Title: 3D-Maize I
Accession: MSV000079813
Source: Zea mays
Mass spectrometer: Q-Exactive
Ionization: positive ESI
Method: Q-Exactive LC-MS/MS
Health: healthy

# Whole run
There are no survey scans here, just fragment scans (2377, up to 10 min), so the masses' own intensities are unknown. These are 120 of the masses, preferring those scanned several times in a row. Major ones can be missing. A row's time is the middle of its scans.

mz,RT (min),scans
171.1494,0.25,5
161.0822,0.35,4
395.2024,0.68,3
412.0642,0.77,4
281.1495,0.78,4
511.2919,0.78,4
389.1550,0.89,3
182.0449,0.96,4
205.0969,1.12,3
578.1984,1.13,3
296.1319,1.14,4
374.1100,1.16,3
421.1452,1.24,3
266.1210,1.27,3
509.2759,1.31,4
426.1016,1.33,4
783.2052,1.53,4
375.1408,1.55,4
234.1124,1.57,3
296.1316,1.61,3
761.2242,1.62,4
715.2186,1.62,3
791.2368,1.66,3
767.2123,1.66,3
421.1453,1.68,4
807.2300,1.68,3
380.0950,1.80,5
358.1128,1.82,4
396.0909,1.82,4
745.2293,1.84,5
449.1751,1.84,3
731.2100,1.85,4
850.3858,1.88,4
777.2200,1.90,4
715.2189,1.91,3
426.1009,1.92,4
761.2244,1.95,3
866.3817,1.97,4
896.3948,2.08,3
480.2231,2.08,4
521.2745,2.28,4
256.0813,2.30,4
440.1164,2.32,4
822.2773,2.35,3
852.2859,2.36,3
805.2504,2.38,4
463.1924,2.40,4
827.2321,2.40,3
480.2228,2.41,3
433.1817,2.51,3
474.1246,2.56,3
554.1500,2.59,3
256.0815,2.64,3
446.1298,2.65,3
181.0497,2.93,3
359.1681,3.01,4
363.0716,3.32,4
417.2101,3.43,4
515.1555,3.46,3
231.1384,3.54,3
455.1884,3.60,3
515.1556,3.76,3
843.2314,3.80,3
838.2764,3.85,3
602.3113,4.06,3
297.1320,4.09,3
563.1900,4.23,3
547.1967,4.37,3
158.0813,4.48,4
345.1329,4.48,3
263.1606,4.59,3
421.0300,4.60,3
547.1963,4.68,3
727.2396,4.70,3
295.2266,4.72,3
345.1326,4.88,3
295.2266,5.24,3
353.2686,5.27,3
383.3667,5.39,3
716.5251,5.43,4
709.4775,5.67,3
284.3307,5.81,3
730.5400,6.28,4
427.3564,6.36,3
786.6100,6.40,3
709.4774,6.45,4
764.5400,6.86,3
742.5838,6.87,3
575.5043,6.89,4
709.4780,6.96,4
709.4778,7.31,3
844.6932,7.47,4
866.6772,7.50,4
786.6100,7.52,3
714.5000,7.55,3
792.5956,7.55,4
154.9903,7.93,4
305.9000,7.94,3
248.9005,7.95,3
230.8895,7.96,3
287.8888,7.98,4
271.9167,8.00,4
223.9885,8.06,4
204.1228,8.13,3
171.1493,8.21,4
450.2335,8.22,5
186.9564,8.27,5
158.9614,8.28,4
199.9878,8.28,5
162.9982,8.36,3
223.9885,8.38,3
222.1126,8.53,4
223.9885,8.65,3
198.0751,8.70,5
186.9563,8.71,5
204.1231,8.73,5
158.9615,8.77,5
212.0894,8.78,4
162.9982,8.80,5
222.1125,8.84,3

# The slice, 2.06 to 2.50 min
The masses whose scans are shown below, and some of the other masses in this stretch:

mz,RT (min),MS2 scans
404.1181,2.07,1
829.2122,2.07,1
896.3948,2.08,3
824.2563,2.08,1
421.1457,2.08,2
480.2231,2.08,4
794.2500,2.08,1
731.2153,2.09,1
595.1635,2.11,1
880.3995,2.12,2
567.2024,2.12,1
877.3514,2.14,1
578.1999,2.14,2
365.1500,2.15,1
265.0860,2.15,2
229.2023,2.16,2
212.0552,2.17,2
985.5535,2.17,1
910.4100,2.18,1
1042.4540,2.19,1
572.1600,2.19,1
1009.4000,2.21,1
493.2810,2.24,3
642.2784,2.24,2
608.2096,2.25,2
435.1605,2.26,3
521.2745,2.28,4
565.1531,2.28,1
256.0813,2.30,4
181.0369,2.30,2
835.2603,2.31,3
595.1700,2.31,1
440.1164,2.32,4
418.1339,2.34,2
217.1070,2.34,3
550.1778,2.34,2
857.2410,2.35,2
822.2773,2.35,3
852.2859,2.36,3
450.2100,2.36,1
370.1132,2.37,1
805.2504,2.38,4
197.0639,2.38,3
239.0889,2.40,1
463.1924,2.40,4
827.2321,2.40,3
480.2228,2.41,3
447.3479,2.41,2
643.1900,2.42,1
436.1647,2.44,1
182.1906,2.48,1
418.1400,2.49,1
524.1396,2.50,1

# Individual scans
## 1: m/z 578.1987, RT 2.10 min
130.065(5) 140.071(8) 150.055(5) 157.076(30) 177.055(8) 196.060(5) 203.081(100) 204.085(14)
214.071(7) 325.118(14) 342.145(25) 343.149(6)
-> By mass alone: 157.076 C10H9N2+, 130.065 C9H8N+.

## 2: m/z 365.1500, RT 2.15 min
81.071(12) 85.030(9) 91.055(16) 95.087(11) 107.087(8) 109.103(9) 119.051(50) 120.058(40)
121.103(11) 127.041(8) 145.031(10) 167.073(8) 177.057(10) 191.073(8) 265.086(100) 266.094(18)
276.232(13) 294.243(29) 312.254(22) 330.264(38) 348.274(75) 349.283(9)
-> Best ion formula, uncertain: C21H21N2O4+. Much of the strong signal is not assigned to this ion.

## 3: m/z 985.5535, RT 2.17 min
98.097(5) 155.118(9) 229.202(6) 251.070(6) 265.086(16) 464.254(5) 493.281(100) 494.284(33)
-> Best ion formula, uncertain: C56H73N8O8+. Estimated probability 0.62.
Peaks: 98.097 C6H12N+; 155.118 C8H15N2O+; 229.202 C11H25N4O+

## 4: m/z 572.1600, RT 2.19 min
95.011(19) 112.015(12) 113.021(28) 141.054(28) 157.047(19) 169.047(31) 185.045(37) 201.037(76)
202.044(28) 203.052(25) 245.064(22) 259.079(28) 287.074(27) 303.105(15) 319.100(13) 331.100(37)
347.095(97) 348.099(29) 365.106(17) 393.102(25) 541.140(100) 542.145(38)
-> Best ion formula, uncertain: C22H31NNaO15+. Estimated probability 0.64.
Peaks: 95.011 C3H4NaO2+; 113.021 C3H6NaO3+; 141.054 C7H9O3+; 157.047 C5H10NaO4+; 169.047 C6H10NaO4+; 185.045 C8H9O5+; 201.037 C6H10NaO6+; 203.052 C6H12NaO6+; 245.064 C8H14NaO7+; 259.079 C9H16NaO7+; 287.074 C10H16NaO8+; 303.105 C11H20NaO8+; 319.100 C11H20NaO9+; 331.100 C12H20NaO9+; 347.095 C12H20NaO10+; 365.106 C12H22NaO11+; 541.140 C21H28NNaO14+•

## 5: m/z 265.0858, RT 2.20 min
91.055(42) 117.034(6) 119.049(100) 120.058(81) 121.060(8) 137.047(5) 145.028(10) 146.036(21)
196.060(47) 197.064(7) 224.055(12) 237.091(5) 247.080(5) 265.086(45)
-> Ion formula C17H13O3+; adduct and structure open. This scan alone may not settle the call. Estimated probability 0.94.
Peaks: 91.055 C7H7+ (C10H6O3 lost); 117.034 C8H5O+ (C9H8O2 lost); 119.049 C8H7O+ (C9H6O2 lost); 120.058 C8H8O+•; 145.028 C9H5O2+ (C8H8O lost); 146.036 C9H6O2+•; 237.091 C16H13O2+ (CO lost); 265.086 C17H13O3+ precursor

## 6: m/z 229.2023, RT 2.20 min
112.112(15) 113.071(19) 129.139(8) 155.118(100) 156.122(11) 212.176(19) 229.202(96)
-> Ion formula C11H25N4O+; adduct and structure open. Estimated probability 0.99.
Peaks: 112.112 C7H14N+ (C4H11N3O lost); 113.071 C5H9N2O+ (C6H16N2 lost); 129.139 C7H17N2+ (C4H8N2O lost); 155.118 C8H15N2O+ (C3H10N2 lost); 212.176 C11H22N3O+ (NH3 lost); 229.202 C11H25N4O+ precursor

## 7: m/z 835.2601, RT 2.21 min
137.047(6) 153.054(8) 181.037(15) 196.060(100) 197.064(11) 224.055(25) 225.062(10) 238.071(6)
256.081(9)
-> C34H47N2O22+; most likely C17H23NO11 as [2M+H]+. No structure assigned. Another ion of the same compound would help confirm this. Estimated probability 0.76.
Peaks: 153.054 C8H9O3+; 181.037 C8H7NO4+•; 196.060 C9H10NO4+; 224.055 C10H10NO5+; 225.062 C7H13O8+; 238.071 C11H12NO5+; 256.081 C11H14NO6+

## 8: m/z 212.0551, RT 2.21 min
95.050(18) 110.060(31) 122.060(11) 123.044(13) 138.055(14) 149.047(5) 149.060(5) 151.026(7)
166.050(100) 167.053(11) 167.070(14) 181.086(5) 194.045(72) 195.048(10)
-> Likely DIMBOA, COc1ccc2c(c1)OC(O)C(=O)N2O (C9H9NO5, [M+H]+). Estimated probability 0.79. Class: Benzoxazines.
Structure candidates for C9H9NO5 [M+H]+, most likely first: DIMBOA, COc1ccc2c(c1)OC(O)C(=O)N2O (79%); other (21%)
Peaks: 95.050 C6H7O+ (C3H3NO4 lost); 110.060 C6H8NO+ (C3H2O4 lost); 122.060 C7H8NO+ (C2H2O4 lost); 123.044 C7H7O2+ (C2H3NO3 lost); 138.055 C7H8NO2+ (C2H2O3 lost); 166.050 C8H8NO3+ (CH2O2 lost); 194.045 C9H8NO4+ (H2O lost)

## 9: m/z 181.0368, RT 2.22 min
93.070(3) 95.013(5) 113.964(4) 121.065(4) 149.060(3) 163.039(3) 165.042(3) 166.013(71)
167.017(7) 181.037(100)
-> Reads as calcium adduct ion (CaC2H11N3O4+). Estimated probability 0.57.

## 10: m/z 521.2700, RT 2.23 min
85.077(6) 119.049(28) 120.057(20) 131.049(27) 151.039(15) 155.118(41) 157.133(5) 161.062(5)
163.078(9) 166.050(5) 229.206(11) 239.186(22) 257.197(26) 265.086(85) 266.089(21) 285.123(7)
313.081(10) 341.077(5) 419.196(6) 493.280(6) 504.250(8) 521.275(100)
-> By mass alone: 85.077 C4H9N2+.

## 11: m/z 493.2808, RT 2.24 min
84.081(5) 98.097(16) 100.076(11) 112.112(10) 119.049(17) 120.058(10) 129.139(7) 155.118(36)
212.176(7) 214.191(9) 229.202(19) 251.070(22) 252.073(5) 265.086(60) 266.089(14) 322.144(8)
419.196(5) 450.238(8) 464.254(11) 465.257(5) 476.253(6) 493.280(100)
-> Tentatively O=C1C2c3cc(ccc3OC2c2ccc(O)cc2)C2CC(O)=NCCCN1CCCCNCCCN2 or a related isomer (C28H36N4O4, [M+H]+). Estimated probability 0.52. Class: 2-arylbenzofuran flavonoids.
Structure candidates for C28H36N4O4 [M+H]+, most likely first: O=C1C2c3cc(ccc3OC2c2ccc(O)cc2)C2CC(O)=NCCCN1CCCCNCCCN2 (35%); O=C1CC2NCCCNCCCCN(CCCN1)C(=O)C=Cc1ccc(O)c(c1)Oc1ccc2cc1 (12%); O=C1CC2NCCCNCCCCN(CCCN1)C(=O)C1c3c(cccc32)OC1c1ccc(O)cc1 (11%); O=C1CC2NCCCCNCCCN(CCCN1)C(=O)C1c3cc2ccc3OC1c1ccc(O)cc1 (6%); other (36%)
Peaks: 84.081 C5H10N+; 98.097 C6H12N+; 100.076 C5H10NO+; 112.112 C7H14N+; 119.049 C8H7O+; 120.058 C8H8O+•; 129.139 C7H17N2+; 155.118 C8H15N2O+; 212.176 C11H22N3O+; 214.191 C11H24N3O+; 229.202 C11H25N4O+; 251.070 C16H11O3+; 322.144 C20H20NO3+ (C8H17N3O lost); 419.196 C25H27N2O4+ (C3H10N2 lost); 450.238 C26H32N3O4+ (C2H5N lost); 464.254 C27H34N3O4+ (CH3N lost); 476.253 C28H34N3O4+ (NH3 lost); 493.280 C28H37N4O4+ precursor

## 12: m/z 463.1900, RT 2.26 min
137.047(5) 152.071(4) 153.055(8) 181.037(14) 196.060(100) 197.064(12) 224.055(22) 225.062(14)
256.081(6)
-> C19H31N2O11+; most likely C19H27NO11 as [M+NH4]+. No structure assigned. Estimated probability 0.75.
Peaks: 152.071 C8H10NO2+; 153.055 C8H9O3+; 181.037 C8H7NO4+•; 196.060 C9H10NO4+; 224.055 C10H10NO5+; 256.081 C11H14NO6+

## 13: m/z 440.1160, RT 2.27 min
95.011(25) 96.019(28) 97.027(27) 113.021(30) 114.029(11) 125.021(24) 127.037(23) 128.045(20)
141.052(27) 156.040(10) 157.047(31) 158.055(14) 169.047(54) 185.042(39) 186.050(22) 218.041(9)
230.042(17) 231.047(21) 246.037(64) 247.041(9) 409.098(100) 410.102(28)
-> C17H23NNaO11+; most likely C17H23NO11 as [M+Na]+. No structure assigned. Estimated probability 0.78.
Structure candidates for C17H23NO11 [M+Na]+, most likely first: HDM2BOA-glucoside, COc1ccc2c(c1OC)OC(OC1OC(CO)C(O)C(O)C1O)C(=O)N2OC (44%); other (56%)
Peaks: 95.011 C3H4NaO2+; 97.027 C3H6NaO2+; 113.021 C3H6NaO3+; 125.021 C4H6NaO3+; 127.037 C4H8NaO3+; 141.052 C5H10NaO3+; 157.047 C5H10NaO4+; 169.047 C6H10NaO4+; 185.042 C6H10NaO5+; 230.042 C10H9NNaO4+; 231.047 C7H12NaO7+; 246.037 C10H9NNaO5+ (C7H14O6 lost); 409.098 C16H20NNaO10+•

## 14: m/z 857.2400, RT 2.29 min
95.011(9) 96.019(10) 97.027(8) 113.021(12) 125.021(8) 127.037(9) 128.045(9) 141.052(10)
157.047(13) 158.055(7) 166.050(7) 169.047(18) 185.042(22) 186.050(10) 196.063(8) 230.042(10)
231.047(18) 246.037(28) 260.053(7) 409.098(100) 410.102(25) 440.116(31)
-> Comes out with scan 7, and the two masses fit one molecule, C17H23NO11, as [2M+H]+ there and [2M+Na]+ here. So this ion is probably C34H46N2NaO22+.
Peaks: 95.011 C3H4NaO2+; 97.027 C3H6NaO2+; 113.021 C3H6NaO3+; 125.021 C4H6NaO3+; 127.037 C4H8NaO3+; 141.052 C5H10NaO3+; 157.047 C5H10NaO4+; 166.050 C8H8NO3+; 169.047 C6H10NaO4+; 185.042 C6H10NaO5+; 230.042 C10H9NNaO4+; 246.037 C10H9NNaO5+; 260.053 C11H11NNaO5+

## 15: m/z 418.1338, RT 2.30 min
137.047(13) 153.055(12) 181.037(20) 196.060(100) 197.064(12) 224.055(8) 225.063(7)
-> Elutes with scan 7, and together they fit one molecule, C17H23NO11, as [2M+H]+ there and [M+H]+ here. So this ion is probably C17H24NO11+.
Structure candidates for C17H23NO11 [M+H]+, most likely first: HDM2BOA-glucoside, COc1ccc2c(c1OC)OC(OC1OC(CO)C(O)C(O)C1O)C(=O)N2OC (44%); other (56%)
Peaks: 137.047 C7H7NO2+•; 153.055 C8H9O3+; 181.037 C8H7NO4+•; 196.060 C9H10NO4+; 224.055 C10H10NO5+ (C7H14O6 lost)

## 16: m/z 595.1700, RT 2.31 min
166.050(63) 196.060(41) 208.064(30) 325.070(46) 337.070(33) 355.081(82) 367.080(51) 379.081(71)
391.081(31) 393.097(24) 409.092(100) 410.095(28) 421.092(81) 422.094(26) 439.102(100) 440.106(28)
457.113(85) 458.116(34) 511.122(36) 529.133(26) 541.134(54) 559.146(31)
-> Ion formula C27H31O15+; adduct and structure open.

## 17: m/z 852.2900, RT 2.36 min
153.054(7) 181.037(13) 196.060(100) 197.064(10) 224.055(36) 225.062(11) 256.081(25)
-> Elutes with scan 7, and the two masses fit one molecule, C17H23NO11, as [2M+H]+ there and [2M+NH4]+ here. So this ion is probably C34H50N3O22+.
Peaks: 153.054 C8H9O3+; 181.037 C8H7NO4+•; 196.060 C9H10NO4+; 224.055 C10H10NO5+; 225.062 C7H13O8+; 256.081 C11H14NO6+

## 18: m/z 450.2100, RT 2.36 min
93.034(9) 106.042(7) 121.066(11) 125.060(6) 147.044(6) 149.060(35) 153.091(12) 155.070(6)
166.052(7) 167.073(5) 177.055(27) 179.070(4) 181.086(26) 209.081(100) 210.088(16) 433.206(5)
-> C23H32NO8+; most likely C23H28O8 as [M+NH4]+. No structure assigned. Estimated probability 0.95.
Peaks: 93.034 C6H5O+; 125.060 C7H9O2+; 147.044 C9H7O2+; 149.060 C9H9O2+; 153.091 C9H13O2+; 155.070 C8H11O3+; 177.055 C10H9O3+; 179.070 C10H11O3+; 181.086 C10H13O3+; 209.081 C11H13O4+

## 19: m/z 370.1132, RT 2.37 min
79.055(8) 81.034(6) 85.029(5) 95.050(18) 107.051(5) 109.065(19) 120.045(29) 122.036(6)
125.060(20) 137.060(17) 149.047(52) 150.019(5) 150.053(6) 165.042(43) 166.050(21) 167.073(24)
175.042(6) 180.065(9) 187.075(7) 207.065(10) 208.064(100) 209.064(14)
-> C16H20NO9+; most likely C16H19NO9 as [M+H]+. No structure assigned. Estimated probability 0.75.
Peaks: 79.055 C6H7+; 81.034 C5H5O+; 85.029 C4H5O2+; 95.050 C6H7O+; 109.065 C7H9O+; 120.045 C7H6NO+; 125.060 C7H9O2+; 137.060 C8H9O2+; 149.047 C8H7NO2+•; 150.019 C7H4NO3+; 165.042 C8H7NO3+•; 166.050 C8H8NO3+; 167.073 C12H9N+•; 180.065 C9H10NO3+ (C7H10O6 lost); 187.075 C12H11O2+ (C4H9NO7 lost); 207.065 C11H11O4+ (C5H9NO5 lost)

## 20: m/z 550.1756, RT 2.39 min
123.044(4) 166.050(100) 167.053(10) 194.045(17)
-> Ion formula C22H32NO15+; adduct and structure open. Estimated probability 0.99. Class: Benzoxazines.
Peaks: 123.044 C7H7O2+; 166.050 C8H8NO3+; 194.045 C9H8NO4+

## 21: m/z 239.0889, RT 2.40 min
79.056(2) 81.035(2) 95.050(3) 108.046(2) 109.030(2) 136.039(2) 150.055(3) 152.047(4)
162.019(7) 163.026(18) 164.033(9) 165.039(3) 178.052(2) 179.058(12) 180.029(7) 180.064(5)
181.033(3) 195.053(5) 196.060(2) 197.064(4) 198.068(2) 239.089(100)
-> Ion formula C10H16NaO5+; adduct and structure open. Another ion of the same compound would help confirm this.

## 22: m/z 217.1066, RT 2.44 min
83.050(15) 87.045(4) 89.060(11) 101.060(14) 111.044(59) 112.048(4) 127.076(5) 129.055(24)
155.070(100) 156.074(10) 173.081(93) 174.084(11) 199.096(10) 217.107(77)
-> Tentatively Lactone G (AA-DEG), O=C1CCCCC(=O)OCCOCCO1 or a related isomer (C10H16O5, [M+H]+). Estimated probability 0.63.
Structure candidates for C10H16O5 [M+H]+, most likely first: Lactone G (AA-DEG), O=C1CCCCC(=O)OCCOCCO1 (31%); other (69%)
Peaks: 83.050 C5H7O+ (C5H10O4 lost); 87.045 C4H7O2+ (C6H10O3 lost); 89.060 C4H9O2+ (C6H8O3 lost); 101.060 C5H9O2+ (C5H8O3 lost); 111.044 C6H7O2+ (C4H10O3 lost); 127.076 C7H11O2+ (C3H6O3 lost); 129.055 C6H9O3+ (C4H8O2 lost); 155.070 C8H11O3+ (C2H6O2 lost); 173.081 C8H13O4+ (C2H4O lost); 199.096 C10H15O4+ (H2O lost); 217.107 C10H17O5+ precursor

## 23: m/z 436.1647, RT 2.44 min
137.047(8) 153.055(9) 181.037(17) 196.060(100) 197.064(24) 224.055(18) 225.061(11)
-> C17H27N2O11+; most likely C17H23NO11 as [M+NH4]+. No structure assigned. The selected precursor is its M+1 isotope peak. Estimated probability 0.86.

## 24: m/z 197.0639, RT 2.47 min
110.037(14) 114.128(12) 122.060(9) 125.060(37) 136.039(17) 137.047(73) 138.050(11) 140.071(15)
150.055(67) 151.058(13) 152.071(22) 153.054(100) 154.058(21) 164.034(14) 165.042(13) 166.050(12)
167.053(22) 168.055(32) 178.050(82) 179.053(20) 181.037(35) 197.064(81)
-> C9H10NO4+; most likely C9H9NO4 as [M+H]+. No structure assigned. The selected precursor is its M+1 isotope peak. Estimated probability 0.91.

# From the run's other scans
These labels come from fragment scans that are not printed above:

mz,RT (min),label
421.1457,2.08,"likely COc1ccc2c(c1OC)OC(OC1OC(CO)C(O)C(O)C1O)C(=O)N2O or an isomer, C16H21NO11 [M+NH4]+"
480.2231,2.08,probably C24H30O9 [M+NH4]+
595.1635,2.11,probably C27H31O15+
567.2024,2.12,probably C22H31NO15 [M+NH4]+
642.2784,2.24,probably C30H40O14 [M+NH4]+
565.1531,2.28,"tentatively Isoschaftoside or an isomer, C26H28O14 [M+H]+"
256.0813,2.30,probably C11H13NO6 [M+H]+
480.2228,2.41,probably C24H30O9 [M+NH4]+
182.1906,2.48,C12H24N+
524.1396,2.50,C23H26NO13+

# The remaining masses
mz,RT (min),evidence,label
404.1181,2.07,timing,probably [M+H]+ of the molecule that gives 421.1457 (C16H21NO11)
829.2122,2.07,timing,probably [2M+Na]+ of the molecule that gives 421.1457 (C16H21NO11)
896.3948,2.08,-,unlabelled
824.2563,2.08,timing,probably [2M+NH4]+ of the molecule that gives 421.1457 (C16H21NO11)
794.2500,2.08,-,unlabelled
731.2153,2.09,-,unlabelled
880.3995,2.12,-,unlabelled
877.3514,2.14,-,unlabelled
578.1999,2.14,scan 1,unlabelled
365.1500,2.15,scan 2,tentatively C21H21N2O4+ (the spectrum may be mixed)
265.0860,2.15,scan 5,probably C17H13O3+
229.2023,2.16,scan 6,C11H25N4O+
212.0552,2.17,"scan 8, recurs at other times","likely DIMBOA, C9H9NO5 [M+H]+ (perhaps background, or a peak's tail)"
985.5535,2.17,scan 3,tentatively C56H73N8O8+
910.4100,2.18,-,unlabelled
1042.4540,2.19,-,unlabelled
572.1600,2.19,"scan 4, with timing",probably [M+Na]+ of the molecule that gives 567.2024 (C22H31NO15)
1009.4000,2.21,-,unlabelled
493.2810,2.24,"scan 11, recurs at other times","tentatively O=C1C2c3cc(ccc3OC2c2ccc(O)cc2)C2CC(O)=NCCCN1CCCCNCCCN2 or an isomer, C28H36N4O4 [M+H]+ (perhaps background, or a peak's tail)"
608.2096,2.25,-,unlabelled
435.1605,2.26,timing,probably [M+NH4]+ of the molecule that gives 418.1339 (C17H23NO11)
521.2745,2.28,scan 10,unlabelled
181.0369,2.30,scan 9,probably a calcium adduct ion
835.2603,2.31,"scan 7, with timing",probably [2M+H]+ of the molecule that gives 418.1339 (C17H23NO11)
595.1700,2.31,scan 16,probably C27H31O15+
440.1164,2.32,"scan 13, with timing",probably [M+Na]+ of the molecule that gives 418.1339 (C17H23NO11)
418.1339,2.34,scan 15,probably C17H23NO11 [M+H]+
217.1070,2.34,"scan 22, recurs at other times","tentatively Lactone G (AA-DEG) or an isomer, C10H16O5 [M+H]+, usually a lab contaminant (perhaps background, or a peak's tail)"
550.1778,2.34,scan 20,C22H32NO15+
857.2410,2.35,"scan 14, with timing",probably [2M+Na]+ of the molecule that gives 418.1339 (C17H23NO11)
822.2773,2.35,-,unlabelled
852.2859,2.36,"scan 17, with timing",probably [2M+NH4]+ of the molecule that gives 418.1339 (C17H23NO11)
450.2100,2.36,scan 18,probably C23H28O8 [M+NH4]+
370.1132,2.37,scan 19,probably C16H19NO9 [M+H]+
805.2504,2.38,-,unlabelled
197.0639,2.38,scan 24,perhaps an isotope peak of C9H10NO4+
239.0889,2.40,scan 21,probably C10H16NaO5+
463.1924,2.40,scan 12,probably C19H27NO11 [M+NH4]+
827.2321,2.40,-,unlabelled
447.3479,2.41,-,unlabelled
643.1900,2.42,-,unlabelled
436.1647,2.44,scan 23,perhaps an isotope peak of C17H27N2O11+
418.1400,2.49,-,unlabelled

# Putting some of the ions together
- At 2.08 min, 4 masses probably come from one molecule, likely COc1ccc2c(c1OC)OC(OC1OC(CO)C(O)C(O)C1O)C(=O)N2O or an isomer (C16H21NO11): 421.1457 [M+NH4]+, 404.1181 [M+H]+, 829.2122 [2M+Na]+ and 824.2563 [2M+NH4]+.
- At 2.12 min, 2 masses probably come from one molecule, C22H31NO15: 567.2024 [M+NH4]+ and 572.1600 [M+Na]+.
- At 2.34 min, 6 masses probably come from one molecule, C17H23NO11: 418.1339 [M+H]+, 440.1164 [M+Na]+, 435.1605 [M+NH4]+, 835.2603 [2M+H]+, 857.2410 [2M+Na]+ and 852.2859 [2M+NH4]+.